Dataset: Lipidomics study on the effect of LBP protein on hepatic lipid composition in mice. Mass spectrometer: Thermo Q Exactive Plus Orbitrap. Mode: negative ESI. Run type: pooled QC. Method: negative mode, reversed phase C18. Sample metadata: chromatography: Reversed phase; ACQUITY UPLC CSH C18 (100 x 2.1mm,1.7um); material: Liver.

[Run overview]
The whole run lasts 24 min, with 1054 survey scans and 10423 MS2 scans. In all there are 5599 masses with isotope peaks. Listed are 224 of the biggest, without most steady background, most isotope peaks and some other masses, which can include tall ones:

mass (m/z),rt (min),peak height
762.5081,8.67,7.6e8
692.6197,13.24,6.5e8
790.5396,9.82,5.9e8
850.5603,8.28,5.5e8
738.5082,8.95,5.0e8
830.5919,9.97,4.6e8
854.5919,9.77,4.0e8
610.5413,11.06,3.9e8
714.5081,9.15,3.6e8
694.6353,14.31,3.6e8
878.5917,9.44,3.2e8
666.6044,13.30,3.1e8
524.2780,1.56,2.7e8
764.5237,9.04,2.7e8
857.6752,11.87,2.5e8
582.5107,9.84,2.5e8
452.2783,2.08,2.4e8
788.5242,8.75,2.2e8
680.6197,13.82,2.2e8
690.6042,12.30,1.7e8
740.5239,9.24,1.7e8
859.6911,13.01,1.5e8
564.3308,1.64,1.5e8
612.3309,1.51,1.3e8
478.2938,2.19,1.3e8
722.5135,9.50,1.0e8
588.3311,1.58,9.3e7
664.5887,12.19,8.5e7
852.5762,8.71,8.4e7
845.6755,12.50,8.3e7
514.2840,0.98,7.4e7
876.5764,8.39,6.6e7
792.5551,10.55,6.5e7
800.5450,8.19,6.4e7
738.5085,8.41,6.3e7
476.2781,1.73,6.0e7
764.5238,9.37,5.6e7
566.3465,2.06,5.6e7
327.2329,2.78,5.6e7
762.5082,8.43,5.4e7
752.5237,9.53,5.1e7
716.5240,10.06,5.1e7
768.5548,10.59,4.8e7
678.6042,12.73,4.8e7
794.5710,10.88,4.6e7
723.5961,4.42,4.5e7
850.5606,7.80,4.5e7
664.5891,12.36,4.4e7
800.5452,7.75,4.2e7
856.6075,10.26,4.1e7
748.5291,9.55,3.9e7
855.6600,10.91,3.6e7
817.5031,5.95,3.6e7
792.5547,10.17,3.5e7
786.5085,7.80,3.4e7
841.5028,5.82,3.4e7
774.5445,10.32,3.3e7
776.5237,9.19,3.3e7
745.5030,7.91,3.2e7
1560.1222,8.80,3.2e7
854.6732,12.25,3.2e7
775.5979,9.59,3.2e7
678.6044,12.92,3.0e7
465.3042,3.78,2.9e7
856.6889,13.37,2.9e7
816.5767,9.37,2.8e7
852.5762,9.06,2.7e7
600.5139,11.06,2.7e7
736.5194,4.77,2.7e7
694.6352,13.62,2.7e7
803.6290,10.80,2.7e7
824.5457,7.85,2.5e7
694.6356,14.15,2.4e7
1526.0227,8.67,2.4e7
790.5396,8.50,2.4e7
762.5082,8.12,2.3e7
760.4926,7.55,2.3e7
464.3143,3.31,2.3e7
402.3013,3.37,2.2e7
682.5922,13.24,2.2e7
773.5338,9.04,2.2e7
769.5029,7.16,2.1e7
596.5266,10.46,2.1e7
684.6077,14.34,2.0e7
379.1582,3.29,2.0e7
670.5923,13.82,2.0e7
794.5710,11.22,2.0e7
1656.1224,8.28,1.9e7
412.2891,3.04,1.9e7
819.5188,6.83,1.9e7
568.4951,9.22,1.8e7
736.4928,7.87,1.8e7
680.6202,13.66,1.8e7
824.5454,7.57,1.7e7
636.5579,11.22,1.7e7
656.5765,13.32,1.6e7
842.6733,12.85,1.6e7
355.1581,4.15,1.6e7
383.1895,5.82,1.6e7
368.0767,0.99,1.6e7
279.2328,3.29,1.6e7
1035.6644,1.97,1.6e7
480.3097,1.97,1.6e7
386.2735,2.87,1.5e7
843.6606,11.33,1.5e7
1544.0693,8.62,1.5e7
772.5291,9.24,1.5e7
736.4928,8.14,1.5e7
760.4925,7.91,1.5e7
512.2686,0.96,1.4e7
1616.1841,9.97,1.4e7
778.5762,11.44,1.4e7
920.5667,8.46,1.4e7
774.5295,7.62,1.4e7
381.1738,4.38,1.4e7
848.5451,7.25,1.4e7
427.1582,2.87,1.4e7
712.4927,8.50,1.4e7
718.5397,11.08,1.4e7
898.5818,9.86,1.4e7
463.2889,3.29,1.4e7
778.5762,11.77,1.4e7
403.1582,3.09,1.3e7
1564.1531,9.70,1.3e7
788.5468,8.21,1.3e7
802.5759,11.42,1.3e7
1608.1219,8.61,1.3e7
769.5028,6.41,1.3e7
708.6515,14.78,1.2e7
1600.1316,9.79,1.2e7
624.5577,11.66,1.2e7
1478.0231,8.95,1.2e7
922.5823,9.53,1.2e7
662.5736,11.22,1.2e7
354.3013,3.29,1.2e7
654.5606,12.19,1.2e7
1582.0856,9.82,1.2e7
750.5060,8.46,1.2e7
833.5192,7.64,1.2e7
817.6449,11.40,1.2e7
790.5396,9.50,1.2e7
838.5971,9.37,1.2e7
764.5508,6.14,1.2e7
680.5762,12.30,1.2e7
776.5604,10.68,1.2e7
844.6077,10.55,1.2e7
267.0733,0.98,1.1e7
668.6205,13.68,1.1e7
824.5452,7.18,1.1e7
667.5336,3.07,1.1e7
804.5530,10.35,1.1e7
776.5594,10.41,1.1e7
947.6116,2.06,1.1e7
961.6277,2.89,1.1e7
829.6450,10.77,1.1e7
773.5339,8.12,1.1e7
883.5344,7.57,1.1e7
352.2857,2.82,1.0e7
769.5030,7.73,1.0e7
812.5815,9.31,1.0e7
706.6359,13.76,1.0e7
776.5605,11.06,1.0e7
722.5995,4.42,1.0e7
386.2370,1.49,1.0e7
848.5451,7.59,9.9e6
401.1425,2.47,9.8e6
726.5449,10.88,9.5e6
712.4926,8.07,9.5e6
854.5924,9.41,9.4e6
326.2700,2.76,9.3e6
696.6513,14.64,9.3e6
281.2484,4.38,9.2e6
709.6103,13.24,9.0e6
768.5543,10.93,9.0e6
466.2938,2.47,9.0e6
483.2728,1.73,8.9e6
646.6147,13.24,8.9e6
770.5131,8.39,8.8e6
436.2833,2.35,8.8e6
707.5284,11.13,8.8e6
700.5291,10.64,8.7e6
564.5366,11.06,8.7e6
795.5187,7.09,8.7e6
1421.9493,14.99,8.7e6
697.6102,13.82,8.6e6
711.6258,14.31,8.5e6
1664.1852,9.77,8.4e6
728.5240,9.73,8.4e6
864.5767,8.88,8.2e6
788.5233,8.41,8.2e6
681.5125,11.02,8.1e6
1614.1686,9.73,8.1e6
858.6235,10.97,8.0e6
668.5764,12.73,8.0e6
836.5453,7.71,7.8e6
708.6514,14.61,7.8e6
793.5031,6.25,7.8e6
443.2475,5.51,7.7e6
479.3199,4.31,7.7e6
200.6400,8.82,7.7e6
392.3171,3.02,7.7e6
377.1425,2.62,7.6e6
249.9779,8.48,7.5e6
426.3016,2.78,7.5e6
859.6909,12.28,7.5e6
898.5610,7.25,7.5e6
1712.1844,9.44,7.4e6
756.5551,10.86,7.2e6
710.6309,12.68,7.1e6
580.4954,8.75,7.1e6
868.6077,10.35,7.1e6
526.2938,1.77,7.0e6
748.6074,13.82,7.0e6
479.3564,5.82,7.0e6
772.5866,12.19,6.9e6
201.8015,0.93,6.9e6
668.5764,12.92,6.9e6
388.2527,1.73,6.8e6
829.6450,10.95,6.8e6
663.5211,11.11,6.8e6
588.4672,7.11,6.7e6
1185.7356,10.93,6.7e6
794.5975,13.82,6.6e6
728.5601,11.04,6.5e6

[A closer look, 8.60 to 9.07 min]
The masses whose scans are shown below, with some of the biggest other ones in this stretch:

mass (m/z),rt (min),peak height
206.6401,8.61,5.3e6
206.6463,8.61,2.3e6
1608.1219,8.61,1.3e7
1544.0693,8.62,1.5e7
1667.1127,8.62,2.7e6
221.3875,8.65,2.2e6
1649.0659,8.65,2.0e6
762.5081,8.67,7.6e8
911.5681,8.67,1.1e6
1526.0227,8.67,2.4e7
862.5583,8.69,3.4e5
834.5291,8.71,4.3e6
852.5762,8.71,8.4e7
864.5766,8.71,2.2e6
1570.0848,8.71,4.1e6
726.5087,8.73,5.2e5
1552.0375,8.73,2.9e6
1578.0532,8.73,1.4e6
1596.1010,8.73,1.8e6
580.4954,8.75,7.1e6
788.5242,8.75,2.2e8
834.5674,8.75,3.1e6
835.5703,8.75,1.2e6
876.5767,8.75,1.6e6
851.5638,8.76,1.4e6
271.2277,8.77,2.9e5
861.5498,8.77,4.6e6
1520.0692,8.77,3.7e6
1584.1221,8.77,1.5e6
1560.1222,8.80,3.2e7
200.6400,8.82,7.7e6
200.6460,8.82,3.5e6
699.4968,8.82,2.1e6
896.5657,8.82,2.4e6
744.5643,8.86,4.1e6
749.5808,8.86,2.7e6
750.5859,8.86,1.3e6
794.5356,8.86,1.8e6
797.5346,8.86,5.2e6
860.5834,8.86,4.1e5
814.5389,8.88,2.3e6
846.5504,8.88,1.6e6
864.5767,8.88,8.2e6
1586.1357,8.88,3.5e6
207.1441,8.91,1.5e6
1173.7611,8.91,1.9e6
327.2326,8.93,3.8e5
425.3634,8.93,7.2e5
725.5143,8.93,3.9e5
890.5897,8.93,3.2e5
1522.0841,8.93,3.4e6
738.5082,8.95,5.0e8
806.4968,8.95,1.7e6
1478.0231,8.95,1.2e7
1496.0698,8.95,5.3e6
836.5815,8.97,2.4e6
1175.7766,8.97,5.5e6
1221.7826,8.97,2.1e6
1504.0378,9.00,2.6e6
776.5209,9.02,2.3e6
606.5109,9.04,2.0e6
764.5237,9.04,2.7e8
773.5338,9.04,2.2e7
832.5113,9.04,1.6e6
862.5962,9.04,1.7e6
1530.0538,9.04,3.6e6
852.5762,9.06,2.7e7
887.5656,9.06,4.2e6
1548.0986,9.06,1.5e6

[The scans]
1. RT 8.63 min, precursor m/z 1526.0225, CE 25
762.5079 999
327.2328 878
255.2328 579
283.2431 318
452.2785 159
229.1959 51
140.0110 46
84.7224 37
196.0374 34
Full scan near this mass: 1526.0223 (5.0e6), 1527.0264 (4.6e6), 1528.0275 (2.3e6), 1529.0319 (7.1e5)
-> The ion is C86H147N2O16P2-. This ion alone may not settle the call. (p = 0.97).
Fragment ions: 452.2785 C21H43NO7P- | 255.2328 C16H31O2- | 229.1959 C17H25- | 140.0110 C2H7NO4P-

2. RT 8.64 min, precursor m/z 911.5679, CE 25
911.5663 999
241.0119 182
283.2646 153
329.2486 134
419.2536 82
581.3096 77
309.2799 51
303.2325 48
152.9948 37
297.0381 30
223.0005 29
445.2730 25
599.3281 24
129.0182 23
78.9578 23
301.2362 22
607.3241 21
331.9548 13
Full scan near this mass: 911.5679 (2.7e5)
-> PI 40:5, C49H85O13P, [M-H]-; phosphatidylinositol by its class-specific fragments. Sum composition; the individual chains are not resolved.
Fragment ions: 911.5663 precursor | 607.3241 C29H52O11P- | 581.3096 C27H50O11P- | 445.2730 C23H42O6P- | 329.2486 C22H33O2- | 309.2799 C20H37O2- | 303.2325 C20H31O2- | 297.0381 C9H14O9P- | 283.2646 C18H35O2- | 241.0119 C6H10O8P- | 223.0005 C6H8O7P- | 152.9948 C3H6O5P-

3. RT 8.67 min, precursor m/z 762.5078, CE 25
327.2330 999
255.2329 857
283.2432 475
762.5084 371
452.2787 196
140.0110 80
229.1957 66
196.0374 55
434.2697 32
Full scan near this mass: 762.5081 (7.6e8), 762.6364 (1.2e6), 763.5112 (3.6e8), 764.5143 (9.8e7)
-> The fragments point to phosphatidylethanolamine: PE 16:0_22:6, C43H74NO8P, [M-H]-.
Fragment ions: 762.5084 precursor | 452.2787 C21H43NO7P- | 327.2330 C22H31O2- | 283.2432 C21H31- | 255.2329 C16H31O2- | 229.1957 C17H25- | 196.0374 C5H11NO5P- | 140.0110 C2H7NO4P-

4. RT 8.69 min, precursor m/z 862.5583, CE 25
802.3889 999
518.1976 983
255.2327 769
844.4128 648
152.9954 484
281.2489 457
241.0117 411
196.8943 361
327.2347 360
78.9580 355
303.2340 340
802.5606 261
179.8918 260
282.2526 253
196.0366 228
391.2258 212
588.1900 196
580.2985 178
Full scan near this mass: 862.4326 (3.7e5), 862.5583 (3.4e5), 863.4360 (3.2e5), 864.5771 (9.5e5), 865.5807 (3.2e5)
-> Tentative composition C48H81NO10P-. This ion alone may not settle the call. The spectrum may be mixed.

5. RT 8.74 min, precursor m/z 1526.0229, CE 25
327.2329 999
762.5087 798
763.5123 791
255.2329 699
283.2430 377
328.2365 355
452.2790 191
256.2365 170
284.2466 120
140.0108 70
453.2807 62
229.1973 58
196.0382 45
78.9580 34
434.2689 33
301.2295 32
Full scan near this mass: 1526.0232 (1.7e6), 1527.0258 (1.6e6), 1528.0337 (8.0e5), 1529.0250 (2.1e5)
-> Comes out with scan 3, and together they fit one molecule, C43H74NO8P, as [M-H]- there and [2M-H]- here. That would make the ion C86H147N2O16P2-.
Fragment ions: 255.2329 C16H31O2- | 196.0382 C5H11NO5P- | 140.0108 C2H7NO4P-

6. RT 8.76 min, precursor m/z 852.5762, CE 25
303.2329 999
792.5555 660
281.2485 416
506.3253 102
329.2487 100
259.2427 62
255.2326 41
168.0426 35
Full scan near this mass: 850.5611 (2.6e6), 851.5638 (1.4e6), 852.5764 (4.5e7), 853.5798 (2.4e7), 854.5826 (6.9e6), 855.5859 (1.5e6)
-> Fragments are those of a phosphatidylcholine. Mass fits PC 18:1_20:4, C46H82NO8P, as [M+HCOO]-.
Fragment ions: 792.5555 C45H79NO8P- (loss of C2H4O2) | 506.3253 C25H49NO7P- | 329.2487 C22H33O2- | 303.2329 C20H31O2- | 281.2485 C18H33O2- | 259.2427 C19H31- | 255.2326 C16H31O2-

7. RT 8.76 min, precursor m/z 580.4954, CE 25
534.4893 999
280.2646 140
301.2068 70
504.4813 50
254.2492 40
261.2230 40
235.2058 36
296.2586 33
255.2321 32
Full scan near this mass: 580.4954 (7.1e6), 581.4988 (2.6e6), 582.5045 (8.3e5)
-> The ion is C35H66NO5-. (p = 1.00). Likely class: Fatty Acyls.
Fragment ions: 534.4893 C34H64NO3- (loss of CH2O2) | 280.2646 C18H34NO-

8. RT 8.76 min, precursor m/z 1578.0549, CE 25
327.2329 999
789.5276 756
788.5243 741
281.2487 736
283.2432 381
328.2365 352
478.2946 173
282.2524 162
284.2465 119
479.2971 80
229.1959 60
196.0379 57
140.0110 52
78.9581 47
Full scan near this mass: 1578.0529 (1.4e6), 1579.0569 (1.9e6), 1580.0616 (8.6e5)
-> The ion is C90H151N2O16P2-. This ion alone may not settle the call. (p = 0.92).
Fragment ions: 281.2487 C18H33O2- | 229.1959 C17H25- | 196.0379 C5H11NO5P- | 140.0110 C2H7NO4P- | 78.9581 O3P-

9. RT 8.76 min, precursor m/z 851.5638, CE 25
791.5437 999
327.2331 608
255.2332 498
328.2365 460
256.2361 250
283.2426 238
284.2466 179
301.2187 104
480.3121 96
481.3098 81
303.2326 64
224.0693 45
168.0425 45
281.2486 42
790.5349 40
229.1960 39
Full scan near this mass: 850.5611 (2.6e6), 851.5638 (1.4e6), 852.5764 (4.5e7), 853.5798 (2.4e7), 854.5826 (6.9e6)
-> The ion is C47H81NO10P-. What was isolated is the M+1 isotope of that ion.

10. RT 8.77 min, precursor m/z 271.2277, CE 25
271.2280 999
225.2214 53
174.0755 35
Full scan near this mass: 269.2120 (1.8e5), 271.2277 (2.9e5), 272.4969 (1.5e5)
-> Tentative composition C16H31O3-. A better scan would help confirm this. (p = 0.88).
Fragment ions: 271.2280 precursor | 225.2214 C15H29O- (loss of CH2O2)

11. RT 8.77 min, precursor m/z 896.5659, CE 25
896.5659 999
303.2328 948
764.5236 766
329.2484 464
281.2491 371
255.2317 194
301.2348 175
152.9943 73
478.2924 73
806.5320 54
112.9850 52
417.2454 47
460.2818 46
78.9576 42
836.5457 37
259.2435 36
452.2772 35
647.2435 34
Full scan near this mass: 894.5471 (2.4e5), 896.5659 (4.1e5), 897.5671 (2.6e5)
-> Tentative composition C48H83NO12P-. (p = 0.60).
Fragment ions: 896.5659 precursor | 806.5320 C45H77NO9P- (loss of C3H6O3) | 764.5236 C43H75NO8P- | 478.2924 C23H45NO7P- | 460.2818 C23H43NO6P- | 329.2484 C22H33O2- | 303.2328 C20H31O2- | 281.2491 C18H33O2-

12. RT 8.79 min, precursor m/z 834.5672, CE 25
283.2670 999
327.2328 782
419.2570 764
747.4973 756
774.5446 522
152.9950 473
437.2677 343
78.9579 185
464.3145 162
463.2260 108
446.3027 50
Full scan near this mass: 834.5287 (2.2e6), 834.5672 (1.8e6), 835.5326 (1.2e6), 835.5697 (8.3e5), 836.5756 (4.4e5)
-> The ion is C47H81NO9P-. (p = 0.95) Likely class: Glycerophospholipids. The spectrum may be mixed.
Fragment ions: 774.5446 C45H77NO7P- (loss of C2H4O2) | 747.4973 C43H72O8P- (loss of C4H9NO) | 464.3145 C23H47NO6P- | 463.2260 C25H36O6P- | 446.3027 C23H45NO5P- | 437.2677 C21H42O7P- | 419.2570 C21H40O6P- | 327.2328 C22H31O2- | 152.9950 C3H6O5P-

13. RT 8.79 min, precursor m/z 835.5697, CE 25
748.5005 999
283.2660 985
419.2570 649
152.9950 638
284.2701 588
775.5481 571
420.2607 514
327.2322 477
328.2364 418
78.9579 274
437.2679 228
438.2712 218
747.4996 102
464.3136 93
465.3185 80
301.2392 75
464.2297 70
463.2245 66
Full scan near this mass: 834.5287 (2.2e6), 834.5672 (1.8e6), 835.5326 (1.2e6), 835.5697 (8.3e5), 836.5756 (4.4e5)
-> The ion is C47H81NO9P-. What was isolated is the M+1 isotope of that ion. The spectrum may be mixed.

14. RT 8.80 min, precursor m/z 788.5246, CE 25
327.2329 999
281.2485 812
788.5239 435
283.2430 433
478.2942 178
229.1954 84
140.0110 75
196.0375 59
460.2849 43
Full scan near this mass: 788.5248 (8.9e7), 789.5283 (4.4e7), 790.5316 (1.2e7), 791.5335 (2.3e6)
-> Fragments are those of a phosphatidylethanolamine. Mass fits PE 18:1_22:6, C45H76NO8P, as [M-H]-. Chain lengths come from the fragments; sn-positions and double-bond positions are open.
Fragment ions: 788.5239 precursor | 478.2942 C23H45NO7P- | 327.2329 C22H31O2- | 283.2430 C21H31- | 281.2485 C18H33O2- | 229.1954 C17H25- | 196.0375 C5H11NO5P- | 140.0110 C2H7NO4P-

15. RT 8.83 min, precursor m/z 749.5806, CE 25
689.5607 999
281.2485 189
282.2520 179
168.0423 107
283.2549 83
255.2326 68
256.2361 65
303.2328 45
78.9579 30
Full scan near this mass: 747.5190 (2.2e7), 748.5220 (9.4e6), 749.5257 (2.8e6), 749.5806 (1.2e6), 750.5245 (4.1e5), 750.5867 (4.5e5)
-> Likely formula C39H81N2O6P ([M+HCOO]-, ion C40H82N2O8P-). (p = 0.88) Likely class: Sphingolipids. The spectrum may be mixed.
Fragment ions: 689.5607 C38H78N2O6P- (loss of C2H4O2) | 303.2328 C20H31O2- | 281.2485 C18H33O2- | 255.2326 C16H31O2- | 168.0423 C4H11NO4P-

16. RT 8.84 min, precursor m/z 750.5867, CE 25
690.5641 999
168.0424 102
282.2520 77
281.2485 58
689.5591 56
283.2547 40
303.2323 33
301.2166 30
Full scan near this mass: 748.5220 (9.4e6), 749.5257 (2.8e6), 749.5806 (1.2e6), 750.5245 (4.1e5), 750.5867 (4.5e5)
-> The ion is C40H82N2O8P-. What was isolated is the M+1 isotope of that ion.

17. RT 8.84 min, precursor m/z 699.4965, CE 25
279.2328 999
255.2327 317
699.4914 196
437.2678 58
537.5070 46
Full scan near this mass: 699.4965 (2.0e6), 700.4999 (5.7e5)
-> Likely formula C39H73O8P ([M-H]-, ion C39H72O8P-). (p = 0.99). Likely class: Glycerophospholipids.
Fragment ions: 699.4914 precursor | 437.2678 C21H42O7P- | 279.2328 C18H31O2- | 255.2327 C16H31O2-

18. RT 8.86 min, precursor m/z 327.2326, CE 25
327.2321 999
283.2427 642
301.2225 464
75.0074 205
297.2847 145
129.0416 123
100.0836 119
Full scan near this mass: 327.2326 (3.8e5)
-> Tentative composition C22H31O2-. May be an in-source fragment.

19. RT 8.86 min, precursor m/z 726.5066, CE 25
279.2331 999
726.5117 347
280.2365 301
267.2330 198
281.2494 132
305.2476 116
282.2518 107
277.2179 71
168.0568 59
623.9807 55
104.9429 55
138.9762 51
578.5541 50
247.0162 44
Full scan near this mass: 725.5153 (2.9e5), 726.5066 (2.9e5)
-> Likely formula C40H74NO8P ([M-H]-, ion C40H73NO8P-). (p = 0.94). Likely class: Glycerophospholipids.
Fragment ions: 726.5117 precursor | 305.2476 C20H33O2- | 281.2494 C18H33O2- | 279.2331 C18H31O2- | 277.2179 C18H29O2- | 267.2330 C17H31O2- | 247.0162 C12H8O4P-

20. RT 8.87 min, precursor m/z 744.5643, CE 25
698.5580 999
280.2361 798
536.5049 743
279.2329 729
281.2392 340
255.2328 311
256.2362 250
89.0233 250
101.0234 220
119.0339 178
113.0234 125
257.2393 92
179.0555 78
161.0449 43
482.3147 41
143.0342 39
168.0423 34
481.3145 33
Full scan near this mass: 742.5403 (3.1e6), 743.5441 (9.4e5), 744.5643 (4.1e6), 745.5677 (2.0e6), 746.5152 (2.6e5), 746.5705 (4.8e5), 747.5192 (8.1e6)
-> The ion is C41H78NO10-. (p = 0.97).
Fragment ions: 698.5580 C40H76NO8- (loss of CH2O2) | 536.5049 C34H66NO3- | 279.2329 C18H31O2- | 255.2328 C16H31O2- | 179.0555 C6H11O6- | 161.0449 C6H9O5- | 113.0234 C5H5O3- | 101.0234 C4H5O3-

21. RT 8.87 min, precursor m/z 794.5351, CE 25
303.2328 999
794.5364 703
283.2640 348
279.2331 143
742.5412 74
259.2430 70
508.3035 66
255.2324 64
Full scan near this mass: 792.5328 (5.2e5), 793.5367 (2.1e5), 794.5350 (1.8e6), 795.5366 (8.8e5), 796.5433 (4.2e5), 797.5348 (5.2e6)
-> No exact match. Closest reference: PE 38:4 ([M-H]- 766.5392), shifted by +27.9949 (+CO). That gives C44H78NO9P ([M-H]-). The scaffold is a hypothesis.
Fragment ions: 794.5364 precursor | 508.3035 C24H47NO8P- | 303.2328 C20H31O2- | 283.2640 C18H35O2- | 259.2430 C19H31-

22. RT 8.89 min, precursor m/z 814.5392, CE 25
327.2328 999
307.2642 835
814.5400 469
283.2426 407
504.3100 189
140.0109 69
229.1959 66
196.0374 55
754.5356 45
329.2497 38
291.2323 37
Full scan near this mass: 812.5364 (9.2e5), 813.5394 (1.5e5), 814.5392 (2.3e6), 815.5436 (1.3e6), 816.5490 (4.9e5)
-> Fragments are those of a phosphatidylethanolamine. Mass fits PE 20:2_22:6, C47H78NO8P, as [M-H]-. Double-bond positions are not determined.
Fragment ions: 814.5400 precursor | 327.2328 C22H31O2- | 307.2642 C20H35O2- | 283.2426 C21H31- | 229.1959 C17H25- | 196.0374 C5H11NO5P- | 140.0109 C2H7NO4P-

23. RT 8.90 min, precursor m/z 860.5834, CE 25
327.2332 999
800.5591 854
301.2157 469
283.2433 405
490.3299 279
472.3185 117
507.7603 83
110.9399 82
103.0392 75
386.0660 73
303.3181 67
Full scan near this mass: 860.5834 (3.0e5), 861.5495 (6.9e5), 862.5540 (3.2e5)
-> [M+HCOO]- of PC O-40:8, C48H82NO7P. (p = 0.93).
Fragment ions: 800.5591 C47H79NO7P- (loss of C2H4O2) | 490.3299 C25H49NO6P- | 472.3185 C25H47NO5P- | 327.2332 C22H31O2- | 283.2433 C21H31- | 103.0392 C4H7O3-

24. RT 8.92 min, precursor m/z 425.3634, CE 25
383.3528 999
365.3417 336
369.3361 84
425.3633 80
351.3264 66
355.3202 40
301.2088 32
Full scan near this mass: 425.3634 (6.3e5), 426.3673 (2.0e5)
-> The ion is C26H49O4-. (p = 1.00). Likely class: Fatty Acyls.
Fragment ions: 425.3633 precursor | 383.3528 C24H47O3- (loss of C2H2O) | 369.3361 C23H45O3- (loss of C3H4O) | 365.3417 C24H45O2- (loss of C2H4O2) | 351.3264 C23H43O2- (loss of C3H6O2)

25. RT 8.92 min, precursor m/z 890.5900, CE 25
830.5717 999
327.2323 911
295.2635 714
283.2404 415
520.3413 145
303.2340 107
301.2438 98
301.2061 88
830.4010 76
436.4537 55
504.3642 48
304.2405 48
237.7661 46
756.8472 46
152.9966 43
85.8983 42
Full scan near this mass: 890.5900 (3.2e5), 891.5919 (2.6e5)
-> Lipid: PC 19:1_22:6 (C49H84NO8P, [M+HCOO]-).
Fragment ions: 830.5717 C48H81NO8P- (loss of C2H4O2) | 327.2323 C22H31O2- | 295.2635 C19H35O2- | 152.9966 C3H6O5P-

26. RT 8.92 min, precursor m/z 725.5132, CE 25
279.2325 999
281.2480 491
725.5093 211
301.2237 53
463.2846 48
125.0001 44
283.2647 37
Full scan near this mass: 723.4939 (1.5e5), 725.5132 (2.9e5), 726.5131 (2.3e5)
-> Likely formula C41H75O8P ([M-H]-, ion C41H74O8P-). (p = 0.88).
Fragment ions: 725.5093 precursor | 281.2480 C18H33O2- | 279.2325 C18H31O2- | 125.0001 C2H6O4P-
Structure candidates for C41H75O8P [M-H]-, most likely first: CCCCCC=CCC=CCCCCCCCC(=O)OCC(COP(=O)(O)OCC)OC(=O)CCCCCCCC=CCCCCCCCC (in silico): 0.09 | other: 0.91

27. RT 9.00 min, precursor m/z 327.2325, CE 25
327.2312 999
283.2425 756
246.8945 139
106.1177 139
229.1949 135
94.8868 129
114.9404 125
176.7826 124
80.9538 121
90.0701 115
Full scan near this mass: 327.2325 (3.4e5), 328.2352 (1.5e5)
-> The ion is C22H31O2-. A better scan would help confirm this.

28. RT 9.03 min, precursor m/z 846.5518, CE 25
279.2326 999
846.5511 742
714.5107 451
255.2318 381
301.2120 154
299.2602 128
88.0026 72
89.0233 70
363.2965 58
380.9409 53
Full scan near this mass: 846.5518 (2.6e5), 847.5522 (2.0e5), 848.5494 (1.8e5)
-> Tentative composition C44H81NO12P-. (p = 0.90).
Fragment ions: 846.5511 precursor | 279.2326 C18H31O2- | 255.2318 C16H31O2-

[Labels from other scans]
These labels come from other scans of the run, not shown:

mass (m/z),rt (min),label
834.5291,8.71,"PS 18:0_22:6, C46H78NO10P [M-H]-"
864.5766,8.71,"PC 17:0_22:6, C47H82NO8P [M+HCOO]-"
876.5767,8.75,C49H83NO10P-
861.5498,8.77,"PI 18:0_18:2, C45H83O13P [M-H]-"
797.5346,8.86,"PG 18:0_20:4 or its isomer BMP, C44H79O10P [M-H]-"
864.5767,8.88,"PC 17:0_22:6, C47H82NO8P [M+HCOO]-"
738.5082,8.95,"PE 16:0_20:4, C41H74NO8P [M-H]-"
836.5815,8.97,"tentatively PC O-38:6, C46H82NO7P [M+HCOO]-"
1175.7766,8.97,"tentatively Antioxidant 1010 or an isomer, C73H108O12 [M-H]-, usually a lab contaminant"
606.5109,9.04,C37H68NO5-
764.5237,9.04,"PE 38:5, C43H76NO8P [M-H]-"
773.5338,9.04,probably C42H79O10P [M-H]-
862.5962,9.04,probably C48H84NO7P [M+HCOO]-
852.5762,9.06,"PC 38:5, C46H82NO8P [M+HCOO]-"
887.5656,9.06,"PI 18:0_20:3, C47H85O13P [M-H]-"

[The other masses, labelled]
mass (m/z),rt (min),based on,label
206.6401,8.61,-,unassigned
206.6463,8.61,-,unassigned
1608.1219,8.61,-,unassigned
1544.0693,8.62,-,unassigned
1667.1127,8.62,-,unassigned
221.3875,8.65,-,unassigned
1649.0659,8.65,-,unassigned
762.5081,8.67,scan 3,"PE 16:0_22:6, C43H74NO8P [M-H]-"
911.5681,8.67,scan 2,"PI 40:5, C49H85O13P [M-H]-"
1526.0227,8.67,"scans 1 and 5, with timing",probably [2M-H]- of the molecule that gives 762.5081 (PE 16:0_22:6)
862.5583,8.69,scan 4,tentatively C48H81NO10P- (the spectrum may be mixed)
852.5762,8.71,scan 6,"PC 18:1_20:4, C46H82NO8P [M+HCOO]-"
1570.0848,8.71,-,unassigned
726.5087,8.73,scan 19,probably C40H74NO8P [M-H]-
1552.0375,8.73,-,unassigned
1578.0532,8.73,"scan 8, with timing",probably [2M-H]- of the molecule that gives 788.5242 (PE 18:1_22:6)
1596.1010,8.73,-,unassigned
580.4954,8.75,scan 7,C35H66NO5-
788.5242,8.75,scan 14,"PE 18:1_22:6, C45H76NO8P [M-H]-"
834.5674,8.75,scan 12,C47H81NO9P- (the spectrum may be mixed)
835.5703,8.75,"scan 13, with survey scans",probably an isotope peak of 834.5674
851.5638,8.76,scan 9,perhaps an isotope peak of C47H81NO10P-
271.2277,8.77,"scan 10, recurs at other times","tentatively C16H31O3- (perhaps background, or a peak's tail)"
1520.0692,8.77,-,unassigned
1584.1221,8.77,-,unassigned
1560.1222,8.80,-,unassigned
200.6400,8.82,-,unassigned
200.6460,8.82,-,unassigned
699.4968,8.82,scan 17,probably C39H73O8P [M-H]-
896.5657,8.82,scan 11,tentatively C48H83NO12P-
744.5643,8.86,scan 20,C41H78NO10-
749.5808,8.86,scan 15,probably C39H81N2O6P [M+HCOO]- (the spectrum may be mixed)
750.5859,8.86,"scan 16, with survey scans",probably an isotope peak of 749.5808
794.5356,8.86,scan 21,probably C44H78NO9P [M-H]-
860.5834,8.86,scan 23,"PC O-40:8, C48H82NO7P [M+HCOO]-"
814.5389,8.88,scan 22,"PE 20:2_22:6, C47H78NO8P [M-H]-"
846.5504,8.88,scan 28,tentatively C44H81NO12P-
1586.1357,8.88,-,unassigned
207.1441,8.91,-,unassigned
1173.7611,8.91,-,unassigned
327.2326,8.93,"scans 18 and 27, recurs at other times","tentatively C22H31O2- (perhaps background, or a peak's tail)"
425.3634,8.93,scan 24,C26H49O4-
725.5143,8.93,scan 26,probably C41H75O8P [M-H]-
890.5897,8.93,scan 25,"PC 19:1_22:6, C49H84NO8P [M+HCOO]-"
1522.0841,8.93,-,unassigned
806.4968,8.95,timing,probably [M-H+HCOONa]- of the molecule that gives 738.5082 (PE 16:0_20:4)
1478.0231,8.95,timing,probably [2M-H]- of the molecule that gives 738.5082 (PE 16:0_20:4)
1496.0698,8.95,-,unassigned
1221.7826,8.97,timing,"probably [M+HCOO]- of the molecule that gives 1175.7766 (tentatively Antioxidant 1010 or an isomer), usually a lab contaminant"
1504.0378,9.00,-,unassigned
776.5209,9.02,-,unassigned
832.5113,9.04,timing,probably [M-H+HCOONa]- of the molecule that gives 764.5237 (PE 38:5)
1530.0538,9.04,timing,probably [2M-H]- of the molecule that gives 764.5237 (PE 38:5)
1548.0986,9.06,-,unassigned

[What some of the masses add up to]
- At 8.67 min, 2 masses probably come from one molecule, PE 16:0_22:6 (C43H74NO8P): 762.5081 [M-H]- and 1526.0227 [2M-H]-.
- At 8.75 min, 2 masses probably come from one molecule, PE 18:1_22:6 (C45H76NO8P): 788.5242 [M-H]- and 1578.0532 [2M-H]-.
- At 8.95 min, 3 masses probably come from one molecule, PE 16:0_20:4 (C41H74NO8P): 738.5082 [M-H]-, 806.4968 [M-H+HCOONa]- and 1478.0231 [2M-H]-.
- At 8.97 min, 2 masses probably come from one molecule, tentatively Antioxidant 1010 or an isomer (C73H108O12), usually a lab contaminant: 1175.7766 [M-H]- and 1221.7826 [M+HCOO]-.
- At 9.04 min, 3 masses probably come from one molecule, PE 38:5 (C43H76NO8P): 764.5237 [M-H]-, 832.5113 [M-H+HCOONa]- and 1530.0538 [2M-H]-.